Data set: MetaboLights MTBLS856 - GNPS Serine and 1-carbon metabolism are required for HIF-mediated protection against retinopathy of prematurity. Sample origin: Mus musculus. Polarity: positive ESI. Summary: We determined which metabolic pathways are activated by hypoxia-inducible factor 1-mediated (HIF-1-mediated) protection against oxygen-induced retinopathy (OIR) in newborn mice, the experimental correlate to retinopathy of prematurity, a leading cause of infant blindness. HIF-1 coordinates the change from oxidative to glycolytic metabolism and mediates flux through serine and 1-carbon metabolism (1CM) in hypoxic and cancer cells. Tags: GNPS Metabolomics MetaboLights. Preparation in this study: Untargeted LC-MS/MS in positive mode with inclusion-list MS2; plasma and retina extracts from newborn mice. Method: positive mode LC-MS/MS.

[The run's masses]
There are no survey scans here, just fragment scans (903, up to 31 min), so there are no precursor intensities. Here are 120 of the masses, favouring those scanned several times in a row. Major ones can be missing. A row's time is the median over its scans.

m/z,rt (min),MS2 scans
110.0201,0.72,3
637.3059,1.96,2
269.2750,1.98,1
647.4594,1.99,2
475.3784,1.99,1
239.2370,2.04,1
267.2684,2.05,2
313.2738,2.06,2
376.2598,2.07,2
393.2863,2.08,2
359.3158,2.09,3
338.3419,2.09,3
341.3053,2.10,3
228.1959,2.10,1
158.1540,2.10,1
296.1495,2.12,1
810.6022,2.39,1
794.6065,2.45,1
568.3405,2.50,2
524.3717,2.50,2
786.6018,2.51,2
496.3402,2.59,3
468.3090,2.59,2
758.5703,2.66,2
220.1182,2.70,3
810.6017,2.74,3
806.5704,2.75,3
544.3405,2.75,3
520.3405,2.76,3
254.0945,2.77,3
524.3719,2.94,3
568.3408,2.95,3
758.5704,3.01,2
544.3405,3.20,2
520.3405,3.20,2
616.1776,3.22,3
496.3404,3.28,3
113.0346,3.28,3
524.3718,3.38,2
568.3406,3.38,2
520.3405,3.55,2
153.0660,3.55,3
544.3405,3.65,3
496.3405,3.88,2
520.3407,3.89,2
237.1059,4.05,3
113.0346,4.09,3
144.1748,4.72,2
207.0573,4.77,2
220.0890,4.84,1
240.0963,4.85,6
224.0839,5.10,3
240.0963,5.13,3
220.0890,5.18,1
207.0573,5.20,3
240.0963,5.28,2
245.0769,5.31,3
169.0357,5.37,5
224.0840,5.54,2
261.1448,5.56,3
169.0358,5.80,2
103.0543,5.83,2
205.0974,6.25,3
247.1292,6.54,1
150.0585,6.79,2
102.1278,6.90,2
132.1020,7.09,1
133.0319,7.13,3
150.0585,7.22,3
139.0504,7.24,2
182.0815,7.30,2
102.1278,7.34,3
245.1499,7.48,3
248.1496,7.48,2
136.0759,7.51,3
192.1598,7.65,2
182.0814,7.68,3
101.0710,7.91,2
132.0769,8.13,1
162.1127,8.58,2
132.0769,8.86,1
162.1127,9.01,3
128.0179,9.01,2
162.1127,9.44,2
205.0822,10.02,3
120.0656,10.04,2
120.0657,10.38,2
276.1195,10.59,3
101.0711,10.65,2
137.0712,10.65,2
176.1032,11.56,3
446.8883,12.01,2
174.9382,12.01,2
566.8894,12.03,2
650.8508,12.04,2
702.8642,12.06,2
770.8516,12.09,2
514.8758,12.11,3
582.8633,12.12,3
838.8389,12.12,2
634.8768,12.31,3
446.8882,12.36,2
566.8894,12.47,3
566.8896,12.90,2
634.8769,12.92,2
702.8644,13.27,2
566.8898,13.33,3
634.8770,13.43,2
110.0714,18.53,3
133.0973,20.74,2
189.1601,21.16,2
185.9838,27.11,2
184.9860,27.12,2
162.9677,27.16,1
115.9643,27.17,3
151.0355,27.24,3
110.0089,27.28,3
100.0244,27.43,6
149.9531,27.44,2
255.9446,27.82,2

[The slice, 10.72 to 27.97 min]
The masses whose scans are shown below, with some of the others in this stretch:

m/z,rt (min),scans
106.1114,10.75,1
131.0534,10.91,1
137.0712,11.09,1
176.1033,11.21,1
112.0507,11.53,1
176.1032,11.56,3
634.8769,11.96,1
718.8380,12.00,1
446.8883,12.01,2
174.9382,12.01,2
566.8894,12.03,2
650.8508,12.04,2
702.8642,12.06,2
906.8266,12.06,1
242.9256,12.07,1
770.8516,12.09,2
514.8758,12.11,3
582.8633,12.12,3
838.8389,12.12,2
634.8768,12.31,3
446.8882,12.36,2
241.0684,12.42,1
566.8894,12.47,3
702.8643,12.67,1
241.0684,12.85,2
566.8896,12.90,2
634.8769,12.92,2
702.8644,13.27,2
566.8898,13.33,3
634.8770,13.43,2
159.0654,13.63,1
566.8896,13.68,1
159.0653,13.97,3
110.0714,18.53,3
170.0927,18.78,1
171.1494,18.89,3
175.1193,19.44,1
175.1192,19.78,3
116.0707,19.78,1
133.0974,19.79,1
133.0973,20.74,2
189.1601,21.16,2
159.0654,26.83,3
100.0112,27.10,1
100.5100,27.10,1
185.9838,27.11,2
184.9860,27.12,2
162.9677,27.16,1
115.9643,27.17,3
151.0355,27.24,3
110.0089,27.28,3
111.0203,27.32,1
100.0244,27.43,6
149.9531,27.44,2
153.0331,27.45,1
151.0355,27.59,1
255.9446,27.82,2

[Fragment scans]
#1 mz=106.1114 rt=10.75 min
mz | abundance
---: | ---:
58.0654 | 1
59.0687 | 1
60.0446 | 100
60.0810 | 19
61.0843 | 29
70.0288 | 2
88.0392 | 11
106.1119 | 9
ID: Small ions: 60.0810 C3H10N+.

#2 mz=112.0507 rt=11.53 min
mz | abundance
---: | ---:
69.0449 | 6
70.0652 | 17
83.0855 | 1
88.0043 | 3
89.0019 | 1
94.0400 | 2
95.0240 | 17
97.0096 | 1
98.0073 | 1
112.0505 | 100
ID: Ion formula probably C4H6N3O+. The call may need more than this one scan. Estimated probability 0.78.
Assigned peaks:
69.0449 = C3H5N2+ loss of HNCO
94.0400 = C4H4N3+ loss of H2O
95.0240 = C4H3N2O+ loss of NH3
112.0505 = precursor

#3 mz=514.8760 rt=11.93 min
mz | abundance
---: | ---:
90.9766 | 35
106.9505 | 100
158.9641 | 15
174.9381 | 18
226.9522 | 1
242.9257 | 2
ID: Likely inorganic or metal-containing ion. Estimated probability 0.80.

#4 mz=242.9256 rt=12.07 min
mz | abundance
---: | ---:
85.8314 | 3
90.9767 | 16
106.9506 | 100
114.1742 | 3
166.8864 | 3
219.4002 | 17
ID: Reads as salt cluster ion (C3H3O6Na3K+). This scan alone may not settle the call. Estimated probability 0.95.

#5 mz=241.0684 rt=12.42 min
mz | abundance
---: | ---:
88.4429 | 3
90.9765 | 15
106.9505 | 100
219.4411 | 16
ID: Ion formula probably C9H14NaO6+. This ion alone may not settle the call. Much of the strong signal is not assigned to this ion.

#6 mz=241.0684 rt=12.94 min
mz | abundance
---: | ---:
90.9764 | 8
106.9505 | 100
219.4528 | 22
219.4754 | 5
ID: Ion formula probably C9H14NaO6+. This ion alone may not settle the call. Much of the strong signal is not assigned to this ion.

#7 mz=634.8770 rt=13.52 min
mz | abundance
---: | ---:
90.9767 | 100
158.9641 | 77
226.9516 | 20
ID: Likely salt cluster ion. Estimated probability 0.89.

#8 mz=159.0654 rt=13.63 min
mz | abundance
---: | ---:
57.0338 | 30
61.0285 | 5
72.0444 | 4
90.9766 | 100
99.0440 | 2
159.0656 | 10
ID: Ion formula C7H11O4+; adduct and structure open. This scan alone may not settle the call. Much of the strong signal is not assigned to this ion.

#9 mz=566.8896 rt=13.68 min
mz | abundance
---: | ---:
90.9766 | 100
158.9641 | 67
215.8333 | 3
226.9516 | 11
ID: Likely salt cluster ion. Estimated probability 0.65.

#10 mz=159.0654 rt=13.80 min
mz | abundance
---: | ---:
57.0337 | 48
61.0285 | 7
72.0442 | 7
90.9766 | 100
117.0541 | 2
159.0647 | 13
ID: Ion formula C7H11O4+; adduct and structure open. This scan alone may not settle the call. Much of the strong signal is not assigned to this ion.

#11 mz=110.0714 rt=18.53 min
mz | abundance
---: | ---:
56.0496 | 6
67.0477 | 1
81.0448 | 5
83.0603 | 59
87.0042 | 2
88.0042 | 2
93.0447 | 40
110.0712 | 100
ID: Likely formula C5H7N3 ([M+H]+, ion C5H8N3+). Estimated probability 0.91.
Assigned peaks:
56.0496 = C3H6N+ loss of C2H2N2
81.0448 = C4H5N2+ loss of CH3N
83.0603 = C4H7N2+ loss of HCN
93.0447 = C5H5N2+ loss of NH3
110.0712 = precursor
Ranked candidates for C5H7N3 [M+H]+:
2-(1H-imidazol-5-yl)ethenamine, NC=Cc1cnc[nH]1: 0.07
3,4-diaminopyridine, N=c1cc[nH]cc1N: 0.04
none of these: 0.89

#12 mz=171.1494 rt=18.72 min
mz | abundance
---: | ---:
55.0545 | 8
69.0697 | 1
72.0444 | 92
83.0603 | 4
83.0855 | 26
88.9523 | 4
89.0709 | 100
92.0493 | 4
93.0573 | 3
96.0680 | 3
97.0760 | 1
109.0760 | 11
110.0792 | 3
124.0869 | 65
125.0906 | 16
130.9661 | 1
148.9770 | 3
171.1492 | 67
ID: [M+H]+ of C9H18N2O; a weak lead is 3-Cyclohexyl-1,1-dimethylurea, CN(C)C(=O)NC1CCCCC1 or something close to it. Estimated probability 0.55.
Assigned peaks:
55.0545 = C4H7+
72.0444 = C3H6NO+ loss of C6H13N
83.0603 = C4H7N2+ loss of C5H12O
83.0855 = C6H11+ loss of C3H8N2O
89.0709 = C3H9N2O+ loss of C6H10
92.0493 = C6H6N+
109.0760 = C6H9N2+
171.1492 = precursor
Ranked candidates for C9H18N2O [M+H]+:
3-Cyclohexyl-1,1-dimethylurea, CN(C)C(=O)NC1CCCCC1: 0.32
none of these: 0.68

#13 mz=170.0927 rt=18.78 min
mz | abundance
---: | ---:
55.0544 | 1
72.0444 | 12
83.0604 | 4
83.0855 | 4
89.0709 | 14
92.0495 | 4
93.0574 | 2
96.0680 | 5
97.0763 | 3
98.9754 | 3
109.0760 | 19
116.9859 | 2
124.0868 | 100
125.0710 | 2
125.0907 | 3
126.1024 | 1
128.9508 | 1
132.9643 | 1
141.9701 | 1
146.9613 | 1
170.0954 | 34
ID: [M+H]+ of 1-Methyl-L-histidine (C7H11N3O2); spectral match. Cn1cnc(CC(N)C(=O)O)c1 The spectrum does not separate it from 3-methylhistidine (Cn1cncc1CC(N)C(=O)O).
Assigned peaks:
72.0444 = C3H6NO+ loss of C4H6N2O
83.0604 = C4H7N2+ loss of C3H5NO2
89.0709 = C3H9N2O+ loss of C4H3NO
97.0763 = C5H9N2+ loss of C2H3NO2
109.0760 = C6H9N2+ loss of CH3NO2
124.0868 = C6H10N3+ loss of CH2O2
125.0710 = C6H9N2O+ loss of CH3NO

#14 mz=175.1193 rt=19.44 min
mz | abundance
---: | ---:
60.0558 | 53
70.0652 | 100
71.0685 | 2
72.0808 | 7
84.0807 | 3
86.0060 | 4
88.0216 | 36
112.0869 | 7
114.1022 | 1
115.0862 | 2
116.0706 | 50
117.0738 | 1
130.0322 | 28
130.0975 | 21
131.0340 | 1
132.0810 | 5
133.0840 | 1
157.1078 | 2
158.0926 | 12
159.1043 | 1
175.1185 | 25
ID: [M+H]+ of C6H14N4O2. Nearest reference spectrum Arginine, N=C(N)NCCCC(N)C(=O)O; the fit is partial, so an isomer is as likely.
Assigned peaks:
70.0652 = C4H8N+
72.0808 = C4H10N+
112.0869 = C5H10N3+ loss of CH5NO2
114.1022 = C5H12N3+ loss of CH3NO2
115.0862 = C5H11N2O+ loss of CH4N2O
116.0706 = C5H10NO2+ loss of CH5N3
130.0975 = C5H12N3O+ loss of CH3NO
157.1078 = C6H13N4O+ loss of H2O
158.0926 = C6H12N3O2+ loss of NH3
175.1185 = precursor

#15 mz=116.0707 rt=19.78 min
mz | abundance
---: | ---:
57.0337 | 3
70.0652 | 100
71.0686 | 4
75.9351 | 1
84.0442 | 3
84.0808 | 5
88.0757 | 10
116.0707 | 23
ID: Ion formula C5H10NO2+; adduct and structure open. May be an in-source fragment. Estimated probability 1.00.
Assigned peaks:
70.0652 = C4H8N+ loss of CH2O2
88.0757 = C4H10NO+ loss of CO
116.0707 = precursor

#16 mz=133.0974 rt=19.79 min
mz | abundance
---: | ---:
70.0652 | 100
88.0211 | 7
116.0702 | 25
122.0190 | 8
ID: Ion formula C5H13N2O2+; adduct and structure open. Estimated probability 1.00.
Assigned peaks:
70.0652 = C4H8N+ loss of CH5NO2
116.0702 = C5H10NO2+ loss of NH3
Ranked candidates:
Ornithine, NCCCC(N)C(=O)O as [M+H]+: 0.13
Proline, O=C(O)C1CCCN1 as [M+NH4]+: 0.05
2-(1-aminoethylamino)propanoic acid, CC(N)NC(C)C(=O)O as [M+H]+: 0.04
none of these: 0.78

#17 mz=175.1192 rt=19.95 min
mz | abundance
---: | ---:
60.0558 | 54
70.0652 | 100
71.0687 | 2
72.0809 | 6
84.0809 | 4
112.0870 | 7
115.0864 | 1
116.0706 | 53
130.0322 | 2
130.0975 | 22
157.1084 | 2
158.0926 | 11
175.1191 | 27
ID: Level 2: Arginine | C6H14N4O2 | [M+H]+ | N=C(N)NCCCC(N)C(=O)O.
Assigned peaks:
70.0652 = C4H8N+
72.0809 = C4H10N+
112.0870 = C5H10N3+ loss of CH5NO2
115.0864 = C5H11N2O+ loss of CH4N2O
116.0706 = C5H10NO2+ from *CCCC(N)C(=O)O
130.0975 = C5H12N3O+ loss of CH3NO
158.0926 = C6H12N3O2+ loss of NH3
175.1191 = precursor

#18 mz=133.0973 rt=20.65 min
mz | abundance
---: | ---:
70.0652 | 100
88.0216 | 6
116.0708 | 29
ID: Likely formula C5H12N2O2 ([M+H]+, ion C5H13N2O2+). Estimated probability 0.95. Likely class: Carboxylic acids and derivatives.
Assigned peaks:
70.0652 = C4H8N+ loss of CH5NO2
116.0708 = C5H10NO2+ loss of NH3
Ranked candidates for C5H12N2O2 [M+H]+:
Ornithine, NCCCC(N)C(=O)O: 0.13
none of these: 0.87

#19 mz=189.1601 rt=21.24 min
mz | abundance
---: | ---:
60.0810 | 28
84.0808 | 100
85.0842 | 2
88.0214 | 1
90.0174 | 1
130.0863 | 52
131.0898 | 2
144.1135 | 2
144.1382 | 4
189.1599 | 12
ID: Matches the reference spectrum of Nepsilon,nepsilon,nepsilon-trimethyllysine. Formula C9H20N2O2, ion [M+H]+, structure C[N+](C)(C)CCCCC(N)C(=O)[O-].
Assigned peaks:
60.0810 = C3H10N+ protonated trimethylamine
84.0808 = C5H10N+
130.0863 = C6H12NO2+ loss of C3H9N
144.1382 = C8H18NO+ loss of CH3NO
189.1599 = precursor

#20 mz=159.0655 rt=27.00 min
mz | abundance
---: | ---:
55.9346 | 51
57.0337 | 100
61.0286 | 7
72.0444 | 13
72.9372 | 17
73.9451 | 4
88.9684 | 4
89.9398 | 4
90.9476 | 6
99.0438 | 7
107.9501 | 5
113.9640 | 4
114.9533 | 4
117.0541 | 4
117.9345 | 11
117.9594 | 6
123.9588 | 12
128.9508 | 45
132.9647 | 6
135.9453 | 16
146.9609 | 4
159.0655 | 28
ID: Ion formula probably C7H11O4+. Much of the strong signal is not assigned to this ion.

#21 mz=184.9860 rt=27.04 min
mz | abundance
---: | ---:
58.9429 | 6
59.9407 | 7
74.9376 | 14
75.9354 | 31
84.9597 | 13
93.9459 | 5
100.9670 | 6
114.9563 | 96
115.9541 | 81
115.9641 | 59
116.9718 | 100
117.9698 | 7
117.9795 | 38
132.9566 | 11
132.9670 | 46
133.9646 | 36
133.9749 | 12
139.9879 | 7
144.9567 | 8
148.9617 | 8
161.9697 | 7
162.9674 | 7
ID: Likely inorganic or metal-containing ion. Estimated probability 0.80.

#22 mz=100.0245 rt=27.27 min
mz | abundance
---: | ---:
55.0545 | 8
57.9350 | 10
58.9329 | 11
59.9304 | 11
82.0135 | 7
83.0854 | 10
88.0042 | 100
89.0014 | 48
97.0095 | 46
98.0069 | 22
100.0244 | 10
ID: No confident match or formula.

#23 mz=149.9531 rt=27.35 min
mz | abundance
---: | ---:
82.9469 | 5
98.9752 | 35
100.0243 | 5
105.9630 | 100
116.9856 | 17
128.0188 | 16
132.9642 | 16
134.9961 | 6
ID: Likely inorganic or metal-containing ion. Estimated probability 0.80.

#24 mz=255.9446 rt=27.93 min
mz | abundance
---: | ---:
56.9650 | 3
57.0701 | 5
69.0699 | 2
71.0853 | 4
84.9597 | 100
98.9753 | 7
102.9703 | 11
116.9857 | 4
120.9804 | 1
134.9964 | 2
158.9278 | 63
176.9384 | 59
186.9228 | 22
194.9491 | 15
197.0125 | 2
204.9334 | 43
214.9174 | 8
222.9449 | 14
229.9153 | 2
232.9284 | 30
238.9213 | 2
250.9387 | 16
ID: Likely inorganic or metal-containing ion. Estimated probability 0.80.

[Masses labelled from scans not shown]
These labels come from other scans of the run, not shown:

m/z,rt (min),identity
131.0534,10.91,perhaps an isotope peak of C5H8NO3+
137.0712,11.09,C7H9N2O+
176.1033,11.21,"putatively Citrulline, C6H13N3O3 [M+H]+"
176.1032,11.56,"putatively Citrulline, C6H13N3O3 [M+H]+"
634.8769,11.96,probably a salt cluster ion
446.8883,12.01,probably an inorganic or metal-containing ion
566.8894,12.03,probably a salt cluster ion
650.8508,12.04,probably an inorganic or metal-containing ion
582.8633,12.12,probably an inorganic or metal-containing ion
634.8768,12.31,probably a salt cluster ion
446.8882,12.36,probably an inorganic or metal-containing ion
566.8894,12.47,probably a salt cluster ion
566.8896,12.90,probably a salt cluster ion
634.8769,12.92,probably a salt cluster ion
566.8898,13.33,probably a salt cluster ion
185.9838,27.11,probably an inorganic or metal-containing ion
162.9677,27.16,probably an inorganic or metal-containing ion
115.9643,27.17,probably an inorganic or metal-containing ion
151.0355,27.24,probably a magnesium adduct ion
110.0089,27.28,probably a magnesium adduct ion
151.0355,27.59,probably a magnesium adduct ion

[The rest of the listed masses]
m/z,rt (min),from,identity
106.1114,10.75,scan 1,not assigned
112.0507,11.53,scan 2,tentatively C4H6N3O+
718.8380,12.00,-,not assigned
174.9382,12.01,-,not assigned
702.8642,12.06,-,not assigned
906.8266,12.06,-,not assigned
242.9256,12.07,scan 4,probably a salt cluster ion
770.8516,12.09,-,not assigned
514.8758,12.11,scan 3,probably an inorganic or metal-containing ion
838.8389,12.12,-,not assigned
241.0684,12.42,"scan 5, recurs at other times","tentatively C9H14NaO6+ (the spectrum may be mixed) (perhaps background, or a peak's tail)"
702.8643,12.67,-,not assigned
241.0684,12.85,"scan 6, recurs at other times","tentatively C9H14NaO6+ (the spectrum may be mixed) (perhaps background, or a peak's tail)"
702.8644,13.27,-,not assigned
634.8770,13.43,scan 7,probably a salt cluster ion
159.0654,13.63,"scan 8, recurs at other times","probably C7H11O4+ (the spectrum may be mixed) (perhaps background, or a peak's tail)"
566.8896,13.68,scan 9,probably a salt cluster ion
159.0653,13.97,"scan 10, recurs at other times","probably C7H11O4+ (the spectrum may be mixed) (perhaps background, or a peak's tail)"
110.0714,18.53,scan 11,probably C5H7N3 [M+H]+
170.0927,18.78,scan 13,"putatively 1-Methyl-L-histidine or an isomer, C7H11N3O2 [M+H]+"
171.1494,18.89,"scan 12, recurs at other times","tentatively 3-Cyclohexyl-1,1-dimethylurea or an isomer, C9H18N2O [M+H]+ (perhaps background, or a peak's tail)"
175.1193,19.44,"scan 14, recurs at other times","tentatively Arginine or an isomer, C6H14N4O2 [M+H]+ (perhaps background, or a peak's tail)"
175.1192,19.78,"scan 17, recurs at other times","putatively Arginine, C6H14N4O2 [M+H]+ (perhaps background, or a peak's tail)"
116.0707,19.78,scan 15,C5H10NO2+
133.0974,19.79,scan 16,C5H13N2O2+
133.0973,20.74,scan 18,probably C5H12N2O2 [M+H]+
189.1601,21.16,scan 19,"putatively Nepsilon,nepsilon,nepsilon-trimethyllysine, C9H20N2O2 [M+H]+"
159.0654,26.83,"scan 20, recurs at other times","tentatively C7H11O4+ (the spectrum may be mixed) (perhaps background, or a peak's tail)"
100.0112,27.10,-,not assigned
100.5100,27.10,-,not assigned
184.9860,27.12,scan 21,probably an inorganic or metal-containing ion
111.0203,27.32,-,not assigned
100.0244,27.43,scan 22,not assigned
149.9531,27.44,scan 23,probably an inorganic or metal-containing ion
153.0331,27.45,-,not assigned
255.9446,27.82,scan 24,probably an inorganic or metal-containing ion